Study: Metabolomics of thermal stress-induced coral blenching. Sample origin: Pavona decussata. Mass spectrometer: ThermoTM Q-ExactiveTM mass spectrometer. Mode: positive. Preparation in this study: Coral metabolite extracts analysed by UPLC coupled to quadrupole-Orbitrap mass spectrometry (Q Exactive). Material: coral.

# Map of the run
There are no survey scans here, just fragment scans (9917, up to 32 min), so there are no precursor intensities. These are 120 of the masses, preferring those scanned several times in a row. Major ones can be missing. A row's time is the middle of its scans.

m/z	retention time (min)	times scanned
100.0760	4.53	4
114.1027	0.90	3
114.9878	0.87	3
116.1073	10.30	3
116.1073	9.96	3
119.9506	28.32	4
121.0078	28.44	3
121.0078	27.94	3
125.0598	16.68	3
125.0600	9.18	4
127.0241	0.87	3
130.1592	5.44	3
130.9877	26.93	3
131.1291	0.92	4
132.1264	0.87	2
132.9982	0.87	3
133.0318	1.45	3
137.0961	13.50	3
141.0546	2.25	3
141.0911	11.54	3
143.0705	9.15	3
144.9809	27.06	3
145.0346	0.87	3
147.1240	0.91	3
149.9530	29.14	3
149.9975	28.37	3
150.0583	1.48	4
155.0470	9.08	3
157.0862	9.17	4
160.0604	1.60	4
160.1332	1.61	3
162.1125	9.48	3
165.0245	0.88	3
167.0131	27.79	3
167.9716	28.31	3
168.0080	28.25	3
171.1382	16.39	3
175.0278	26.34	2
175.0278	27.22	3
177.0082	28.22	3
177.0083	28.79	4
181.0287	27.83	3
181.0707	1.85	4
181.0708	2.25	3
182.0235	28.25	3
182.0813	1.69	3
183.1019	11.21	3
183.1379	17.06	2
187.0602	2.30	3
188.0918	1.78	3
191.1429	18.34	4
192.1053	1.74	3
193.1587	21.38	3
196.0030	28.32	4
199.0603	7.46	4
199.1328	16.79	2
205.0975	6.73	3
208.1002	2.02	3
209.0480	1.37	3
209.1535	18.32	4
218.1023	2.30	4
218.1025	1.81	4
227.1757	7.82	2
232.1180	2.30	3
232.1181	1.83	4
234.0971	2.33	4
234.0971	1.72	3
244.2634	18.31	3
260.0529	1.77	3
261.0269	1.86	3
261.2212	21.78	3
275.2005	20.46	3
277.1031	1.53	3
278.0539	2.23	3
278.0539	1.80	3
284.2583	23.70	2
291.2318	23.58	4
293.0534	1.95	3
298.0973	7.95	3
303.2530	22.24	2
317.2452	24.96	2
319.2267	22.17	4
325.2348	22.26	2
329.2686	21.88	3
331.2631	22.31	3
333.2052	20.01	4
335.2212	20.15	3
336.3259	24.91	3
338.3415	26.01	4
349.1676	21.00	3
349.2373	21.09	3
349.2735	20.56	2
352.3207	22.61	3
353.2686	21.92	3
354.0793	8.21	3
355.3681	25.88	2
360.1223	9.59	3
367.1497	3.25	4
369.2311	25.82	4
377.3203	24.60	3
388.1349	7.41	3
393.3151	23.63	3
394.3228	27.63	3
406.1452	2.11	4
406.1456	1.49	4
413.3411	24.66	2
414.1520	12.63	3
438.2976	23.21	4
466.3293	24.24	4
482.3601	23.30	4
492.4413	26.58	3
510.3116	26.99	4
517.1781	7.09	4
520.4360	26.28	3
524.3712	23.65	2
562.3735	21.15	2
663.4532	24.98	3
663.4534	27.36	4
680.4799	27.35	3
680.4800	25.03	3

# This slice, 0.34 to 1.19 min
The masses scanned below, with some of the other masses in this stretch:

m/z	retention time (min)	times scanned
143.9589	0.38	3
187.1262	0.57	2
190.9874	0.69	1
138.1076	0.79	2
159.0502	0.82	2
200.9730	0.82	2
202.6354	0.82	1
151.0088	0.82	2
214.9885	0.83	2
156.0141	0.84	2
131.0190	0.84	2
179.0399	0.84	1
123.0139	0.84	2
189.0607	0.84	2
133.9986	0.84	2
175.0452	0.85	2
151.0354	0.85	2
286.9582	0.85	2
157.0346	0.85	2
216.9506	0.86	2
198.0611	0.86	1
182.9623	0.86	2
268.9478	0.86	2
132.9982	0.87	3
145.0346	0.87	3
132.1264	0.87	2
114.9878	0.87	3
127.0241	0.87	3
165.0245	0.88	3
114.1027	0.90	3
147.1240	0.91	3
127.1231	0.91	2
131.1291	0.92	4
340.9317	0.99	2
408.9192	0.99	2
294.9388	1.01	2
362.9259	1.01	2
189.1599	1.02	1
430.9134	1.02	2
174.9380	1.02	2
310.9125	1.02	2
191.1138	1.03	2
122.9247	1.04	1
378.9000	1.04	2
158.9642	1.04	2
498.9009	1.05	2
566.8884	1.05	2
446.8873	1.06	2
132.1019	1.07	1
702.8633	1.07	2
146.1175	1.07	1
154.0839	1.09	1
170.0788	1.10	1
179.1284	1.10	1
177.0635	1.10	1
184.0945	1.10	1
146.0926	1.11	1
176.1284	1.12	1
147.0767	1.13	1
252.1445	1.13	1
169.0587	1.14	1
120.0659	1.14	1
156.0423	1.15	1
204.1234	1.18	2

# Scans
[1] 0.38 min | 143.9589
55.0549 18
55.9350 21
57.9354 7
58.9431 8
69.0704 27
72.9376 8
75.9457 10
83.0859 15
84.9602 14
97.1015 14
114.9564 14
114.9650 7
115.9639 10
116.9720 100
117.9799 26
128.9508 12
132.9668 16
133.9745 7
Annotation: Likely inorganic or metal-containing ion.

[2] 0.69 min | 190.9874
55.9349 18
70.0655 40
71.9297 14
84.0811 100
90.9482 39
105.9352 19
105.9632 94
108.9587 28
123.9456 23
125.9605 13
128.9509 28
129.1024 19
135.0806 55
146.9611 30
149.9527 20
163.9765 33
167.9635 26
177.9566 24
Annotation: Likely inorganic or metal-containing ion.

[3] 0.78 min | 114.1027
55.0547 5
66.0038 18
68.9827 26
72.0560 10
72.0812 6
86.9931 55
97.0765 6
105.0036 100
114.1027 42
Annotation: Best ion formula, uncertain: C5H12N3+. Much of the strong signal is not assigned to this ion.

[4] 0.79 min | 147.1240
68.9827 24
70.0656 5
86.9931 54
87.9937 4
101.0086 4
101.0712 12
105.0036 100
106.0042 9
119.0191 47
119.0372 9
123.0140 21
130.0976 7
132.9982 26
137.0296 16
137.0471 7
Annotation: By mass alone: 130.0976 C5H12N3O+, 101.0712 C4H9N2O+.

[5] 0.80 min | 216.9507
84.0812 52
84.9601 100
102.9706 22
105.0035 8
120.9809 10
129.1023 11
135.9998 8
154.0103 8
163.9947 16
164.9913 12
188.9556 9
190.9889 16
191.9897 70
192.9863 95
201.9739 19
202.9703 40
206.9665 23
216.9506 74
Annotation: Unknown.

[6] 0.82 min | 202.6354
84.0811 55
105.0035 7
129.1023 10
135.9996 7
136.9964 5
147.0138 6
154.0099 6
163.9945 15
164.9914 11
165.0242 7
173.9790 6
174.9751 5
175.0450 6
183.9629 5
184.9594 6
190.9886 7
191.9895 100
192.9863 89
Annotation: No annotation.

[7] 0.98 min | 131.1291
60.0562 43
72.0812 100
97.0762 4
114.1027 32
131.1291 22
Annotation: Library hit: Agmatine; C5H14N4; [M+H]+; N=C(N)NCCCCN. Compound class: Organonitrogen compounds.
Peak formulas, by exact mass: 72.0812 C4H10N+ (*CCCCN); 114.1027 C5H12N3+ (loss of NH3); 131.1291 C5H15N4+ precursor

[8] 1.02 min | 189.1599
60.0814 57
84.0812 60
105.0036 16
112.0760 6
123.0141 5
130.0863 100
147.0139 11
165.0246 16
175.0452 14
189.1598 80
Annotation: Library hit: Nepsilon,nepsilon,nepsilon-trimethyllysine; C9H20N2O2; [M+H]+; C[N+](C)(C)CCCCC(N)C(=O)[O-]. A positional isomer or stereoisomer could give the same spectrum. Belongs to Organic acids and derivatives / Carboxylic acids and derivatives.
Peak formulas, by exact mass: 60.0814 C3H10N+ protonated trimethylamine; 84.0812 C5H10N+; 130.0863 C6H12NO2+ (loss of C3H9N); 189.1598 C9H21N2O2+ precursor

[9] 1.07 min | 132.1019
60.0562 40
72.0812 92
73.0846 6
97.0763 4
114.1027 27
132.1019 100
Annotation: The ion is C6H14NO2+.
Peak formulas, by exact mass: 72.0812 C4H10N+ (loss of C2H4O2); 132.1019 C6H14NO2+ precursor

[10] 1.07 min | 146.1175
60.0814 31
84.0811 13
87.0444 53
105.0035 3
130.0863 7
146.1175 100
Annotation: The ion is C7H16NO2+.
Peak formulas, by exact mass: 60.0814 C3H10N+ (loss of C4H6O2); 84.0811 C5H10N+ (loss of C2H6O2); 87.0444 C4H7O2+ (loss of C3H9N); 130.0863 C6H12NO2+ (loss of CH4); 146.1175 C7H16NO2+ precursor

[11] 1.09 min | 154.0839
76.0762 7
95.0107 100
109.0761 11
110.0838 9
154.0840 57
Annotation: The ion is C6H13NNaO2+. Another ion of the same compound would help confirm this.
Peak formulas, by exact mass: 76.0762 C3H10NO+ (loss of C3H3NaO); 95.0107 C3H4NaO2+ (loss of C3H9N); 154.0840 C6H13NNaO2+ precursor

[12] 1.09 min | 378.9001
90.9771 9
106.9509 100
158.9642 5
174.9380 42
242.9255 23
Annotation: Likely inorganic or metal-containing ion.

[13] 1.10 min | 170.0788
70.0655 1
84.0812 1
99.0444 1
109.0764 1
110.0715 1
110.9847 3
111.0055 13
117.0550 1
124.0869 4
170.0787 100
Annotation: Best ion formula, uncertain: C6H13NNaO3+.
Peak formulas, by exact mass: 70.0655 C4H8N+; 84.0812 C5H10N+ (loss of CH3NaO3); 99.0444 C5H7O2+; 111.0055 C3H4NaO3+ (loss of C3H9N); 117.0550 C5H9O3+ (loss of CH4NNa); 170.0787 C6H13NNaO3+ precursor
Structure candidates for C6H13NO3 [M+Na]+, most likely first: 0.11 [(2R)-2-carboxy-2-hydroxyethyl]-trimethylazanium, C[N+](C)(C)CC(O)C(=O)[O-] (in silico); 0.89 other

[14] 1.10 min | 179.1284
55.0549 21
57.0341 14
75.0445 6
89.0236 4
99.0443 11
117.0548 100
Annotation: C8H19O4+; most likely C8H18O4 as [M+H]+. No structure assigned.
Peak formulas, by exact mass: 55.0549 C4H7+; 57.0341 C3H5O+; 75.0445 C3H7O2+; 89.0236 C3H5O3+; 99.0443 C5H7O2+; 117.0548 C5H9O3+

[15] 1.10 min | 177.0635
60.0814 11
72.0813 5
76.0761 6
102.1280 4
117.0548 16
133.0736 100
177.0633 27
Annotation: Tentative formulas, best first: C7H10N2NaO2+, score 0.10. Precursor loses CO2 to 133.0736. By mass alone: 117.0548 C5H9O3+.

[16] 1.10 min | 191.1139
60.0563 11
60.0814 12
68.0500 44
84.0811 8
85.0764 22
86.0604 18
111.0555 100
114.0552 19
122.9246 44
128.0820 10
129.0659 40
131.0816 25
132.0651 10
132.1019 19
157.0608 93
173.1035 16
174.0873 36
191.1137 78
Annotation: The ion is C6H15N4O3+. Likely class: Carboxylic acids and derivatives.
Peak formulas, by exact mass: 60.0814 C3H10N+; 68.0500 C4H6N+; 84.0811 C5H10N+; 85.0764 C4H9N2+; 86.0604 C4H8NO+; 111.0555 C5H7N2O+; 114.0552 C5H8NO2+ (loss of CH7N3O); 128.0820 C5H10N3O+ (loss of CH5NO2); 129.0659 C5H9N2O2+ (loss of CH6N2O); 131.0816 C5H11N2O2+ (loss of CH4N2O); 132.0651 C5H10NO3+ (loss of CH5N3); 173.1035 C6H13N4O2+ (loss of H2O); 174.0873 C6H12N3O3+ (loss of NH3); 191.1137 C6H15N4O3+ precursor
Structure candidates for C6H14N4O3 [M+H]+, most likely first: 0.32 gamma-Hydroxy-arginine, N=C(N)NCC(O)CC(N)C(=O)O; 0.07 5-hydroxy-arginine, N=C(N)NC(O)CCC(N)C(=O)O; 0.61 other

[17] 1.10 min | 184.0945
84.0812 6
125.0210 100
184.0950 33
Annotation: The ion is C7H15NNaO3+.
Peak formulas, by exact mass: 84.0812 C5H10N+; 125.0210 C4H6NaO3+ (loss of C3H9N); 184.0950 C7H15NNaO3+ precursor
Structure candidates, most likely first: 0.27 Carnitine, C[N+](C)(C)CC(O)CC(=O)O as [M+Na]+; 0.03 C[N+](C)(C)C(CO)CC(=O)[O-] as [M+Na]+ (in silico); 0.70 other

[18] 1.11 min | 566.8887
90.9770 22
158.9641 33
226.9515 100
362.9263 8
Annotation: Likely salt cluster ion.

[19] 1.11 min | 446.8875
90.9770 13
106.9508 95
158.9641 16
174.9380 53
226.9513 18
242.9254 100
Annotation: Likely inorganic or metal-containing ion.

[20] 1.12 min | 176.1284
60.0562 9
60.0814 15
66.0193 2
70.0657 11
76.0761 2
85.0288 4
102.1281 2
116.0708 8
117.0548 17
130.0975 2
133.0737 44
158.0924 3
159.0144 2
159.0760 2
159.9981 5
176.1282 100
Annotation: C8H18NO3+; most likely C8H17NO3 as [M+H]+. No structure assigned.
Peak formulas, by exact mass: 60.0814 C3H10N+; 70.0657 C4H8N+; 76.0761 C3H10NO+; 85.0288 C4H5O2+; 102.1281 C6H16N+ (loss of C2H2O3); 116.0708 C5H10NO2+ (loss of C3H8O); 117.0548 C5H9O3+ (loss of C3H9N); 176.1282 C8H18NO3+ precursor

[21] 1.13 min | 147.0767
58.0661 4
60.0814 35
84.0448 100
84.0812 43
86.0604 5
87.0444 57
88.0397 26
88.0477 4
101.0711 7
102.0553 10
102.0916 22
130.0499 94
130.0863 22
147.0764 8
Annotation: [M+H]+ of C5H10N2O3, probably Glutamine, NC(=O)CCC(N)C(=O)O. Likely class: Carboxylic acids and derivatives.
Peak formulas, by exact mass: 58.0661 C3H8N+ (loss of C2H3NO3); 60.0814 C3H10N+ (loss of C2HNO3); 84.0448 C4H6NO+ (loss of CH5NO2); 86.0604 C4H8NO+ (loss of CH3NO2); 87.0444 C4H7O2+ (loss of CH4N2O); 88.0397 C3H6NO2+ (loss of C2H5NO); 101.0711 C4H9N2O+ (loss of CH2O2); 102.0553 C4H8NO2+ (loss of CH3NO); 130.0499 C5H8NO3+ (loss of NH3); 147.0764 C5H11N2O3+ precursor
Structure candidates for C5H10N2O3 [M+H]+, most likely first: 0.85 Glutamine, NC(=O)CCC(N)C(=O)O; 0.15 other

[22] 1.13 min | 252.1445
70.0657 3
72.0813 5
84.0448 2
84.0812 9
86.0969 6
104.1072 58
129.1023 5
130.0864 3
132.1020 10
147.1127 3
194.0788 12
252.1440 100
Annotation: C10H22NO6+; most likely C10H22NO6 as [M]+. No structure assigned. A better scan would help confirm this.
Peak formulas, by exact mass: 70.0657 C4H8N+; 72.0813 C4H10N+; 84.0448 C4H6NO+; 84.0812 C5H10N+; 86.0969 C5H12N+; 104.1072 C5H14NO+; 130.0864 C6H12NO2+; 132.1020 C6H14NO2+; 252.1440 C10H22NO6+ precursor
Structure candidates for C10H22NO6 [M]+, most likely first: 0.14 C[N+](C)(C)CCOC(=O)C(O)C(O)C(O)CO (in silico); 0.86 other

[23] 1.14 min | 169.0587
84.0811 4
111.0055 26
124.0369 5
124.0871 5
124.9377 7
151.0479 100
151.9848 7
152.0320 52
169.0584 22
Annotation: Comes out with scan 21, and the two masses fit one molecule, C5H10N2O3, as [M+H]+ there and [M+Na]+ here. [M+Na]+ of C5H10N2O3: Glutamine, NC(=O)CCC(N)C(=O)O. Likely class: Carboxylic acids and derivatives.
Peak formulas, by exact mass: 111.0055 C3H4NaO3+ (loss of C2H6N2); 124.0369 C4H7NNaO2+ (loss of CH3NO); 151.0479 C5H8N2NaO2+ (loss of H2O); 152.0320 C5H7NNaO3+ (loss of NH3); 169.0584 C5H10N2NaO3+ precursor
Structure candidates for C5H10N2O3 [M+Na]+, most likely first: 0.90 Glutamine, NC(=O)CCC(N)C(=O)O; 0.10 other

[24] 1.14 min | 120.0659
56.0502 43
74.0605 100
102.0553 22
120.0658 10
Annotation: C4H10NO3+; most likely C4H9NO3 as [M+H]+. No structure assigned. Likely class: Carboxylic acids and derivatives.
Peak formulas, by exact mass: 56.0502 C3H6N+ (loss of CH2O2 + H2O); 74.0605 C3H8NO+ (loss of CH2O2); 102.0553 C4H8NO2+ (loss of H2O); 120.0658 C4H10NO3+ precursor
Structure candidates for C4H9NO3 [M+H]+, most likely first: 0.16 threonine, CC(O)C(N)C(=O)O; 0.84 other

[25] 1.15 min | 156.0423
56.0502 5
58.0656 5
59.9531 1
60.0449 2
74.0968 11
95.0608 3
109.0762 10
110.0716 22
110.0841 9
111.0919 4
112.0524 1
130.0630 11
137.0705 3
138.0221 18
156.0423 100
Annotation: Best ion formula, uncertain: C3H11NO4P+. The call may need more than this one scan.

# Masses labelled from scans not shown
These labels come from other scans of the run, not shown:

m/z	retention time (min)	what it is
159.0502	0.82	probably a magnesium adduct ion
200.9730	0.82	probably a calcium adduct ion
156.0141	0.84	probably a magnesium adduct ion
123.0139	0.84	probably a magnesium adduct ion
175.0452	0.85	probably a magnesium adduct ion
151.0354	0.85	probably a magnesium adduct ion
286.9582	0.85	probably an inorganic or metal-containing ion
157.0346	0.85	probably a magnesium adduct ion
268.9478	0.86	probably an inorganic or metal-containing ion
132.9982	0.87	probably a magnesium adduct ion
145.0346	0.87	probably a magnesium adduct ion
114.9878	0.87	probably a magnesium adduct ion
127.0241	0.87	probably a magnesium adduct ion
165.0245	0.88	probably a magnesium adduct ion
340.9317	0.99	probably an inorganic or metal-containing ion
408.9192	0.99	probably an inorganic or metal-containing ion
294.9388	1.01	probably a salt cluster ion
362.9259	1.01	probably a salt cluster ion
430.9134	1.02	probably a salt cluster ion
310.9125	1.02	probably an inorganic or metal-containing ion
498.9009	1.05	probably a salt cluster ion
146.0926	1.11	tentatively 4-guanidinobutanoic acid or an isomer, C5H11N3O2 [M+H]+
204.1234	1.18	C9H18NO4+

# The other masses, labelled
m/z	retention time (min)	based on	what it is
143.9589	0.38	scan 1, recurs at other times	probably an inorganic or metal-containing ion (perhaps background, or a peak's tail)
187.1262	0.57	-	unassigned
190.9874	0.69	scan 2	probably an inorganic or metal-containing ion
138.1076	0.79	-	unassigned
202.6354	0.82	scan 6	unassigned
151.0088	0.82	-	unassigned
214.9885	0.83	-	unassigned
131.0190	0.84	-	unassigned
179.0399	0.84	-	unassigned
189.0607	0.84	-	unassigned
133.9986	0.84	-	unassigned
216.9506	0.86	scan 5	unassigned
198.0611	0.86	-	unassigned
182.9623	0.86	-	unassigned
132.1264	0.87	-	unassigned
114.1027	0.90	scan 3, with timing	probably [M+H-NH3]+ of the molecule that gives 131.1291 (putatively Agmatine)
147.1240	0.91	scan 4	unassigned
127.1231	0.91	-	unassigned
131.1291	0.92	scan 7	putatively Agmatine, C5H14N4 [M+H]+
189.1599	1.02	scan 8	putatively Nepsilon,nepsilon,nepsilon-trimethyllysine, C9H20N2O2 [M+H]+
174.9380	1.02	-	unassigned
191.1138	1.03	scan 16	C6H15N4O3+
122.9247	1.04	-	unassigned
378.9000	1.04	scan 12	probably an inorganic or metal-containing ion
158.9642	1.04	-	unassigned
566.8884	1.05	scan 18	probably a salt cluster ion
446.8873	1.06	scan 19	probably an inorganic or metal-containing ion
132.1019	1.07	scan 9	C6H14NO2+
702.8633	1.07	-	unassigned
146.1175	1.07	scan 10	C7H16NO2+
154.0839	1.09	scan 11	probably C6H13NNaO2+
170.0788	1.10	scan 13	tentatively C6H13NNaO3+
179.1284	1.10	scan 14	probably C8H18O4 [M+H]+
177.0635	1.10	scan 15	unassigned
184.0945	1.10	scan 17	C7H15NNaO3+
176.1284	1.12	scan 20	probably C8H17NO3 [M+H]+
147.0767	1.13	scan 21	likely Glutamine, C5H10N2O3 [M+H]+
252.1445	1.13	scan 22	probably C10H22NO6 [M]+
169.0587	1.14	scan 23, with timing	probably [M+Na]+ of the molecule that gives 147.0767 (likely Glutamine)
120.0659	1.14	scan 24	probably C4H9NO3 [M+H]+
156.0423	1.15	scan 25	tentatively C3H11NO4P+

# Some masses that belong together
- At 0.92 min, 2 masses probably come from one molecule, putatively Agmatine (C5H14N4): 131.1291 [M+H]+ and 114.1027 [M+H-NH3]+.
- At 1.13 min, 2 masses probably come from one molecule, likely Glutamine (C5H10N2O3): 147.0767 [M+H]+ and 169.0587 [M+Na]+.